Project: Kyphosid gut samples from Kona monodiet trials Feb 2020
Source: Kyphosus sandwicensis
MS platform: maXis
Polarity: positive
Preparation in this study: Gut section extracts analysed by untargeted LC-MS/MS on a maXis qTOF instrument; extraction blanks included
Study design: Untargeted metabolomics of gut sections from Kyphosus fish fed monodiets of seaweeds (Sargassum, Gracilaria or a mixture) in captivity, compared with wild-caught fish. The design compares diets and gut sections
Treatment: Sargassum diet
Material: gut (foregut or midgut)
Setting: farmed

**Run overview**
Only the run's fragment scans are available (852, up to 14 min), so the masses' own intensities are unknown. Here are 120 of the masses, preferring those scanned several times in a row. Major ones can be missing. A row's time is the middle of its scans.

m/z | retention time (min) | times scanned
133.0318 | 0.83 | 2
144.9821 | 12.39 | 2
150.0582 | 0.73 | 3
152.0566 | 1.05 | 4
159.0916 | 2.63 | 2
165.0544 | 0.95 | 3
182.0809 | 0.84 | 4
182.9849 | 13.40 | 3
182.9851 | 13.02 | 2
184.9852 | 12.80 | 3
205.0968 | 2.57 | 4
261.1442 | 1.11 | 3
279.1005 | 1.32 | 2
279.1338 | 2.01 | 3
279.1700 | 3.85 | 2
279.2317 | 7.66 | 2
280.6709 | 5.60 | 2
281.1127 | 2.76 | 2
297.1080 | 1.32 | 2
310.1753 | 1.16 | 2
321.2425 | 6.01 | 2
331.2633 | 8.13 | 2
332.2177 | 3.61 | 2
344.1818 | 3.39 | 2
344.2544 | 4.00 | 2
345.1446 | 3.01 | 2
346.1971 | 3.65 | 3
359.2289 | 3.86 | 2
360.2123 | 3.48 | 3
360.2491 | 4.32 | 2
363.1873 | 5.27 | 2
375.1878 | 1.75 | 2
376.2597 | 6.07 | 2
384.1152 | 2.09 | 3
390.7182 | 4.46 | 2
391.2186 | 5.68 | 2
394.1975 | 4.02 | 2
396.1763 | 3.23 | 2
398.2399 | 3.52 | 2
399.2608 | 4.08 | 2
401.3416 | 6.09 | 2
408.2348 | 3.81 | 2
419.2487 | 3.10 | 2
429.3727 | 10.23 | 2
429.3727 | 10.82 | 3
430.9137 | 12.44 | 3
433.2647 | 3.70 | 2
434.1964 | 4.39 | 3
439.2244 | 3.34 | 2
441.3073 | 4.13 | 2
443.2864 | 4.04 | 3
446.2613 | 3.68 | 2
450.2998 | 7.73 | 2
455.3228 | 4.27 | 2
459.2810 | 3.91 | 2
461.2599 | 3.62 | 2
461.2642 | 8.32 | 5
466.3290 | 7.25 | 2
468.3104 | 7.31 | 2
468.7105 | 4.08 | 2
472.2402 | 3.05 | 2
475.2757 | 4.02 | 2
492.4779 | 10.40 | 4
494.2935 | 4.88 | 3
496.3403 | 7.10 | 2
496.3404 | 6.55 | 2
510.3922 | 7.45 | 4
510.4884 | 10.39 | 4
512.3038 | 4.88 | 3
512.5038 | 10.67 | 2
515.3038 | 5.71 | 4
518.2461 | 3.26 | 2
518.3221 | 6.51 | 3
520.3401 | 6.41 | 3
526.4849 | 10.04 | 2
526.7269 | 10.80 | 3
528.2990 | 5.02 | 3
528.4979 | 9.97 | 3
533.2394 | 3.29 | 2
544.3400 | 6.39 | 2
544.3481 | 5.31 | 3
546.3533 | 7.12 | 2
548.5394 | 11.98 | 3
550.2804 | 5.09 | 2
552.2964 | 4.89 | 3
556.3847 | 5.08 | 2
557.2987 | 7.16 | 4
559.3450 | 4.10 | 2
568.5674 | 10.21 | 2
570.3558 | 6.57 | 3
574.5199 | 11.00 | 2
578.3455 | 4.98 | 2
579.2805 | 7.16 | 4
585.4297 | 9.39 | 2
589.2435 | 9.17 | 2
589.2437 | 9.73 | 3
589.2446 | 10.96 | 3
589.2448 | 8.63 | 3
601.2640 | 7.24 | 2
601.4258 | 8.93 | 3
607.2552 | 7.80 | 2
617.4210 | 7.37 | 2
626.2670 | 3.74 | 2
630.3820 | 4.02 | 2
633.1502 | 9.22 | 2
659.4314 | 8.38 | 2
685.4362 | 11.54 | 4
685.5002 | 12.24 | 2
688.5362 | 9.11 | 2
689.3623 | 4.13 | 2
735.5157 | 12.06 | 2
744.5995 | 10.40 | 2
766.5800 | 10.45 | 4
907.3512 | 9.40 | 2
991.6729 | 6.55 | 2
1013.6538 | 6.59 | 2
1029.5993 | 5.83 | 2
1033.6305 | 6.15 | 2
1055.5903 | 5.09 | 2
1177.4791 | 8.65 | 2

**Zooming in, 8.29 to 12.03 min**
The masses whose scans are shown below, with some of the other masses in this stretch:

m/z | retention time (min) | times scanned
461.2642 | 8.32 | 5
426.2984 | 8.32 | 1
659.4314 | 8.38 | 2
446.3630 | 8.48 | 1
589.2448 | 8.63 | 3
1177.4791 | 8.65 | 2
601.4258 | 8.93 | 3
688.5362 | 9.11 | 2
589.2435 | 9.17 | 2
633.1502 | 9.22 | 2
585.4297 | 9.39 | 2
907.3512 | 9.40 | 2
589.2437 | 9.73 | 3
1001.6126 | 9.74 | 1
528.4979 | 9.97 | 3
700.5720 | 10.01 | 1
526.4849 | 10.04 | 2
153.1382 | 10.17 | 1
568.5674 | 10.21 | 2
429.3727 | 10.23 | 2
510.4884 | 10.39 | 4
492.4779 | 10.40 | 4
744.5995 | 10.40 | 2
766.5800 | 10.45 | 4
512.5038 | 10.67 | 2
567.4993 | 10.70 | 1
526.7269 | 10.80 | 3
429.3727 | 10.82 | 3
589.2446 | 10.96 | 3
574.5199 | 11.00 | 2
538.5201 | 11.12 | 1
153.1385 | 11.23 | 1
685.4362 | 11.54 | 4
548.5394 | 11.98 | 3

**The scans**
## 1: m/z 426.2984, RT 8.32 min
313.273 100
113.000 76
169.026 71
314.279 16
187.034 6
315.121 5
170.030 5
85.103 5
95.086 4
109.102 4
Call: [M+Na]+ of C25H41NO3; a weak lead is Phe-C16:0, CCCCCCCCCCCCCCCC(=O)NC(Cc1ccccc1)C(=O)O or something close to it. This ion alone may not settle the call. Confidence 0.54.
Peaks: m/z 313.273 C19H37O3+ | m/z 169.026 C9H6NaO2+ | m/z 95.086 C7H11+

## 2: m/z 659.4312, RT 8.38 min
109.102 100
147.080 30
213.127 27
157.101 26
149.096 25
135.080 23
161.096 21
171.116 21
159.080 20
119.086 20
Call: C42H58O6, seen as [M+H]+. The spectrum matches Fucoxanthin, C(C=CC=C(C)C=CC=C(C)C(=O)CC12OC1(C)CC(O)CC2(C)C)=C(C)C=CC=C(C)C=C=C1C(C)(C)CC(OC(C)=O)CC1(C)O (MSI level 2). (Lipids and lipid-like molecules / Prenol lipids).
Peaks: m/z 213.127 C15H17O+ | m/z 171.116 C13H15+ | m/z 161.096 C11H13O+ | m/z 159.080 C11H11O+ | m/z 157.101 C12H13+ | m/z 149.096 C10H13O+ | m/z 147.080 C10H11O+ | m/z 135.080 C9H11O+ | m/z 119.086 C9H11+ | m/z 109.102 C8H13+

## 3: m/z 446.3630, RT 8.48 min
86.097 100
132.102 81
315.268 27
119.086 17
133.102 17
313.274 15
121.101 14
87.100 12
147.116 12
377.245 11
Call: Lipid FA 22:4 amide of leucine (C28H47NO3, [M+H]+), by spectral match. (N-acyl amide).
Peaks: m/z 315.268 C22H35O+ | m/z 147.116 C11H15+ | m/z 132.102 C6H14NO2+ | m/z 121.101 C9H13+ | m/z 119.086 C9H11+ | m/z 86.097 C5H12N+

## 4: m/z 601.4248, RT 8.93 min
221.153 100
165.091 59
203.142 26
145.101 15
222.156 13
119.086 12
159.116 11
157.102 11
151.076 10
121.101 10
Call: Composition C40H57O4+; not identified further. Confidence 1.00. Class: Prenol lipids.
Peaks: m/z 221.153 C14H21O2+ | m/z 165.091 C10H13O2+ | m/z 159.116 C12H15+ | m/z 157.102 C12H13+ | m/z 151.076 C9H11O2+ | m/z 145.101 C11H13+ | m/z 121.101 C9H13+ | m/z 119.086 C9H11+

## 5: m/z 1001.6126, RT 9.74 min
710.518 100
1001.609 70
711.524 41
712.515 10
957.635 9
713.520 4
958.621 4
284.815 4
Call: Likely formula C49H90N2O17 ([M+Na]+, ion C49H90N2NaO17+). Confidence 0.82. Class: Sphingolipids. This ion alone may not settle the call.
Peaks: m/z 1001.609 C49H90N2NaO17+ precursor | m/z 712.515 C41H71NNaO7+ | m/z 711.524 C37H75O12+

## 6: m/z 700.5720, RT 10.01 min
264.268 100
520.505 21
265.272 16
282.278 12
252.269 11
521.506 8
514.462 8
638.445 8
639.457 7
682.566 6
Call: Fragments are those of a hexosylceramide. Mass fits HexCer 18:1;O2/16:0, C40H77NO8, as [M+H]+. Double-bond positions are not determined.
Peaks: m/z 282.278 C18H36NO+ | m/z 264.268 C18H34N+ | m/z 252.269 C17H34N+

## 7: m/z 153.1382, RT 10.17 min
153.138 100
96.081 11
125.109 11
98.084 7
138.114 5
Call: Composition C9H17N2+; not identified further. Confidence 1.00.
Peaks: m/z 153.138 C9H17N2+ precursor | m/z 96.081 C6H10N+

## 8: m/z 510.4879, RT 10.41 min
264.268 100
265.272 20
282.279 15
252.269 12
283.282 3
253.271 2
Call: Fragments are those of a ceramide. Mass fits Cer 18:1;O2/14:0, C32H63NO3, as [M+H]+.
Peaks: m/z 282.279 C18H36NO+ | m/z 264.268 C18H34N+ | m/z 252.269 C17H34N+

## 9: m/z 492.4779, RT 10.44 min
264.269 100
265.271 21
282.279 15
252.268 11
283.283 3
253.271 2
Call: Elutes with scan 8, and the two masses fit one molecule, C32H63NO3, as [M+H]+ there and [M+H-H2O]+ here. Level 3: Cer 18:1;O2/14:0 | C32H63NO3 | [M+H-H2O]+.
Peaks: m/z 282.279 C18H36NO+ | m/z 264.269 C18H34N+ | m/z 252.268 C17H34N+

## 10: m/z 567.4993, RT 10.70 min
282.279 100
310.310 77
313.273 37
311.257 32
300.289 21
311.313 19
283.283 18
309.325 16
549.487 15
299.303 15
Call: Composition C35H67O5+; not identified further. Much of the strong signal is not assigned to this ion.

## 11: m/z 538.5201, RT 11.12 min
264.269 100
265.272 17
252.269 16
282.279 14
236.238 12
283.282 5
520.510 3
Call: Fragments are those of a ceramide. Mass fits Cer 18:1;O2/16:0, C34H67NO3, as [M+H]+.
Peaks: m/z 282.279 C18H36NO+ | m/z 264.269 C18H34N+ | m/z 252.269 C17H34N+ | m/z 236.238 C16H30N+

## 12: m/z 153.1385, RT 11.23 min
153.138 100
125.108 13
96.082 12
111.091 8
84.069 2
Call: Composition C9H17N2+; not identified further. Confidence 1.00. Class: Azepanes.
Peaks: m/z 153.138 C9H17N2+ precursor | m/z 125.108 C7H13N2+ | m/z 111.091 C6H11N2+

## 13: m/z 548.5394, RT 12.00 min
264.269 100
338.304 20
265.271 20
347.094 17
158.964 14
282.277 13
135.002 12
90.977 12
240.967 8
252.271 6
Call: Cer 18:1;O2/18:0, C36H71NO3, [M+H-H2O]+; ceramide by its class-specific fragments.
Peaks: m/z 264.269 C18H34N+

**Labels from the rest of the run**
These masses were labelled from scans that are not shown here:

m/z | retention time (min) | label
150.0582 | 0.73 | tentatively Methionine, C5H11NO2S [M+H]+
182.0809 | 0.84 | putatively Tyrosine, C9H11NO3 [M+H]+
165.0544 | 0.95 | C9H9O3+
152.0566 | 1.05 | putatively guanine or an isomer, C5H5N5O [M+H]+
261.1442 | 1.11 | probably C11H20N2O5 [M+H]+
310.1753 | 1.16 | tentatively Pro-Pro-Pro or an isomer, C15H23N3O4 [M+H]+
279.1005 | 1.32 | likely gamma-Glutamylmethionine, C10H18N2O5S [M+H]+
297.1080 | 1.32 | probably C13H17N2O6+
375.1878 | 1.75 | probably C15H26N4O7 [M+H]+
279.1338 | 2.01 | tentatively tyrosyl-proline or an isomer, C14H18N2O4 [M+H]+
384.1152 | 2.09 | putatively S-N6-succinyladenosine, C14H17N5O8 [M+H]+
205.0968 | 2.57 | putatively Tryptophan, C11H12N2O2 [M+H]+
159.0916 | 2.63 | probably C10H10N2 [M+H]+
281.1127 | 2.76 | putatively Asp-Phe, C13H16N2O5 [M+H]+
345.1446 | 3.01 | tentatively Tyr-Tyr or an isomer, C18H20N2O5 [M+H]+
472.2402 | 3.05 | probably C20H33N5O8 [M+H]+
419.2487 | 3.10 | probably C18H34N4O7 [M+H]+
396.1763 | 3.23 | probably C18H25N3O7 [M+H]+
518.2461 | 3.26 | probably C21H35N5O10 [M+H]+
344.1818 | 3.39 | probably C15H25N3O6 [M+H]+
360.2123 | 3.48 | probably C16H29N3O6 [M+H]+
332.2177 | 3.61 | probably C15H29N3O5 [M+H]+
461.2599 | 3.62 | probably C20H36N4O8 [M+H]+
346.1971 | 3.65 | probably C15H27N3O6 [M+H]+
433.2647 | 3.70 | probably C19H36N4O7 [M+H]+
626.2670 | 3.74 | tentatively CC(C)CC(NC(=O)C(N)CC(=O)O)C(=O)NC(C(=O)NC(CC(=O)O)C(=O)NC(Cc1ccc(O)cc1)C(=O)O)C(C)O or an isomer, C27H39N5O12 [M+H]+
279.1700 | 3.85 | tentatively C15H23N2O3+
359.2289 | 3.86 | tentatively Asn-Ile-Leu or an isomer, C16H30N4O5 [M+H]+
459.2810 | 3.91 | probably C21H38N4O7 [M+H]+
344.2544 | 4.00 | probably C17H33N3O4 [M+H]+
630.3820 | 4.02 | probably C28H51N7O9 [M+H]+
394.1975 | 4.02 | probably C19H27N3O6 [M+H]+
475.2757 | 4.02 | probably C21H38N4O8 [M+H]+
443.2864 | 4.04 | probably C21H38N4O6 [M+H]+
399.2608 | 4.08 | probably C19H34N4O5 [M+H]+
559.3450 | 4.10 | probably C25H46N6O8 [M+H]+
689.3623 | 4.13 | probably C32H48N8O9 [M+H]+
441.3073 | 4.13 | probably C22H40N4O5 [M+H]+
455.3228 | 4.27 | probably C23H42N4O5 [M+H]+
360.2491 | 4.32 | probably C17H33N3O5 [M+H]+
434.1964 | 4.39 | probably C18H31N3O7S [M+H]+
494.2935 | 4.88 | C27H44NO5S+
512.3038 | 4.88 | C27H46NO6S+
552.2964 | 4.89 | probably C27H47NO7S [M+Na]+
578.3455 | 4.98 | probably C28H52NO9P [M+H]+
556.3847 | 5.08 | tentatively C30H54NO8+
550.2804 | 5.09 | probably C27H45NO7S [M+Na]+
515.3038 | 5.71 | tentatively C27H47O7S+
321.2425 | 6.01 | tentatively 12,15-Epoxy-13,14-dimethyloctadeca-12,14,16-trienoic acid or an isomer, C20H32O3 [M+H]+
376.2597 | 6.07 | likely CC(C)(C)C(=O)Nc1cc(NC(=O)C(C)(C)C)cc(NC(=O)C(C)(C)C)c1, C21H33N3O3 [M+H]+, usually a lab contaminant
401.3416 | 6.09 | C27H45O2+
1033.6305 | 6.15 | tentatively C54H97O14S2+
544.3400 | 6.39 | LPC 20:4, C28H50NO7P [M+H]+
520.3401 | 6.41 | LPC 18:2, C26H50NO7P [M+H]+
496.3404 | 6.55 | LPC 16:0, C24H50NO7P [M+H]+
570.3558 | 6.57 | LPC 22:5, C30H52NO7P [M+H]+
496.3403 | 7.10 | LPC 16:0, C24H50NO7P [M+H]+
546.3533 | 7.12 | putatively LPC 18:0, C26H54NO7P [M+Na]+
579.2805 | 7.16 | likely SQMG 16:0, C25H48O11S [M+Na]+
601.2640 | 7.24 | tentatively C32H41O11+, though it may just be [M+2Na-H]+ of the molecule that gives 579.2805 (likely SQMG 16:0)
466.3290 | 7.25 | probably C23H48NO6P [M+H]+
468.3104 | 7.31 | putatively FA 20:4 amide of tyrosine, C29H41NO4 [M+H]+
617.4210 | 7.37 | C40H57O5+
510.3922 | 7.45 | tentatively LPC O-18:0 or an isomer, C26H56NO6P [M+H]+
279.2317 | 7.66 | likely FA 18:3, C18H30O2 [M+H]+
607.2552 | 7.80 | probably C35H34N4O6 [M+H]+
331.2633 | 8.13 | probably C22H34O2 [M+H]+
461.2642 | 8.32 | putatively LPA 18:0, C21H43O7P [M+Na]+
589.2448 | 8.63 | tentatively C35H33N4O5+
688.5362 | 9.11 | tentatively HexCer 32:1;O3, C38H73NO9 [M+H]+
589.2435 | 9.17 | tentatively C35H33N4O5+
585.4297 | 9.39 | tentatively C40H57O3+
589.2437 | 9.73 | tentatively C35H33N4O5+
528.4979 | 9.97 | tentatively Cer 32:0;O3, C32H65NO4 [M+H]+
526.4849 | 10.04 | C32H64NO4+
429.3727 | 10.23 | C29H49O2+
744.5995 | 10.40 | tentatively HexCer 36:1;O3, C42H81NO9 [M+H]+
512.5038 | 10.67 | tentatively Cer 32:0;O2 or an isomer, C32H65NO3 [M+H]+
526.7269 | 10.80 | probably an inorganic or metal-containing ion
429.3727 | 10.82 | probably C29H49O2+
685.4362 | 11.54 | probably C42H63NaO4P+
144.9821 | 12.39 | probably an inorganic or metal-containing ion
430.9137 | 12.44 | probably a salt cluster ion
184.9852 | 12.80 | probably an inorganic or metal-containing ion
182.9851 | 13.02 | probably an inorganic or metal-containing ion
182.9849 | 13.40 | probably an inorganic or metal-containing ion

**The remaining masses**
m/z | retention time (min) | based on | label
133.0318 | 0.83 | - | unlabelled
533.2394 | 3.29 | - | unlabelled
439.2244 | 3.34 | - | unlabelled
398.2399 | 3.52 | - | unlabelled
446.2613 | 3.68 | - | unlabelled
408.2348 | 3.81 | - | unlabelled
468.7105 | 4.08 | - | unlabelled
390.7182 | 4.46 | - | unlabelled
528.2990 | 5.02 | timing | probably [M+H]+ of the molecule that gives 550.2804 (C27H45NO7S)
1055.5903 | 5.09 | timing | probably [2M+H]+ of the molecule that gives 550.2804 (C27H45NO7S)
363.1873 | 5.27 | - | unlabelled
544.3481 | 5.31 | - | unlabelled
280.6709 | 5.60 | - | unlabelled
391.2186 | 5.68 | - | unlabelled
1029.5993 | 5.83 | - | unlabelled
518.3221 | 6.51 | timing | probably [M+Na]+ of the molecule that gives 496.3404 (LPC 16:0)
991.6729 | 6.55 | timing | probably [2M+H]+ of the molecule that gives 496.3404 (LPC 16:0)
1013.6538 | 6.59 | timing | probably [2M+Na]+ of the molecule that gives 496.3404 (LPC 16:0)
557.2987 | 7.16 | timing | probably [M+H]+ of the molecule that gives 579.2805 (likely SQMG 16:0)
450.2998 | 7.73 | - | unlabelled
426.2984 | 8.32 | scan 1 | tentatively Phe-C16:0 or an isomer, C25H41NO3 [M+Na]+
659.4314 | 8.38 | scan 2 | putatively Fucoxanthin, C42H58O6 [M+H]+
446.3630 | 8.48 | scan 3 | putatively FA 22:4 amide of leucine, C28H47NO3 [M+H]+
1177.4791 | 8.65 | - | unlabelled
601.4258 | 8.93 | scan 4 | C40H57O4+
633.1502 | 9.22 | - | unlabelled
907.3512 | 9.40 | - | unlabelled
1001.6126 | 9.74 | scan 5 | probably C49H90N2O17 [M+Na]+
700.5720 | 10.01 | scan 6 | HexCer 18:1;O2/16:0, C40H77NO8 [M+H]+
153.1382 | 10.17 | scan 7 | C9H17N2+
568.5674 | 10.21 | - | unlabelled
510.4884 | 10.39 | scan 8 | Cer 18:1;O2/14:0, C32H63NO3 [M+H]+
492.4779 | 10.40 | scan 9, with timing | probably [M+H-H2O]+ of the molecule that gives 510.4884 (Cer 18:1;O2/14:0)
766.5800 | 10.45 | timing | probably [M+Na]+ of the molecule that gives 744.5995 (tentatively HexCer 36:1;O3)
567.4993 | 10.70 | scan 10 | probably C35H67O5+ (the spectrum may be mixed)
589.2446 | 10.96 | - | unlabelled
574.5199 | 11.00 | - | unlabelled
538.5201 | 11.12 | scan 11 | Cer 18:1;O2/16:0, C34H67NO3 [M+H]+
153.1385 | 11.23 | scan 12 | C9H17N2+
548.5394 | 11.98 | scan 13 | Cer 18:1;O2/18:0, C36H71NO3 [M+H-H2O]+
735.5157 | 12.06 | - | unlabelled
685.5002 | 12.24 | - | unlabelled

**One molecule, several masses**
- At 5.09 min, 3 masses probably come from one molecule, C27H45NO7S: 550.2804 [M+Na]+, 528.2990 [M+H]+ and 1055.5903 [2M+H]+.
- At 6.55 min, 4 masses probably come from one molecule, LPC 16:0 (C24H50NO7P): 496.3404 [M+H]+, 518.3221 [M+Na]+, 991.6729 [2M+H]+ and 1013.6538 [2M+Na]+.
- At 7.16 min, 2 masses probably come from one molecule, likely SQMG 16:0 (C25H48O11S): 579.2805 [M+Na]+ and 557.2987 [M+H]+.
- At 10.39 min, 2 masses probably come from one molecule, Cer 18:1;O2/14:0 (C32H63NO3): 510.4884 [M+H]+ and 492.4779 [M+H-H2O]+.
- At 10.40 min, 2 masses probably come from one molecule, tentatively HexCer 36:1;O3 (C42H81NO9): 744.5995 [M+H]+ and 766.5800 [M+Na]+.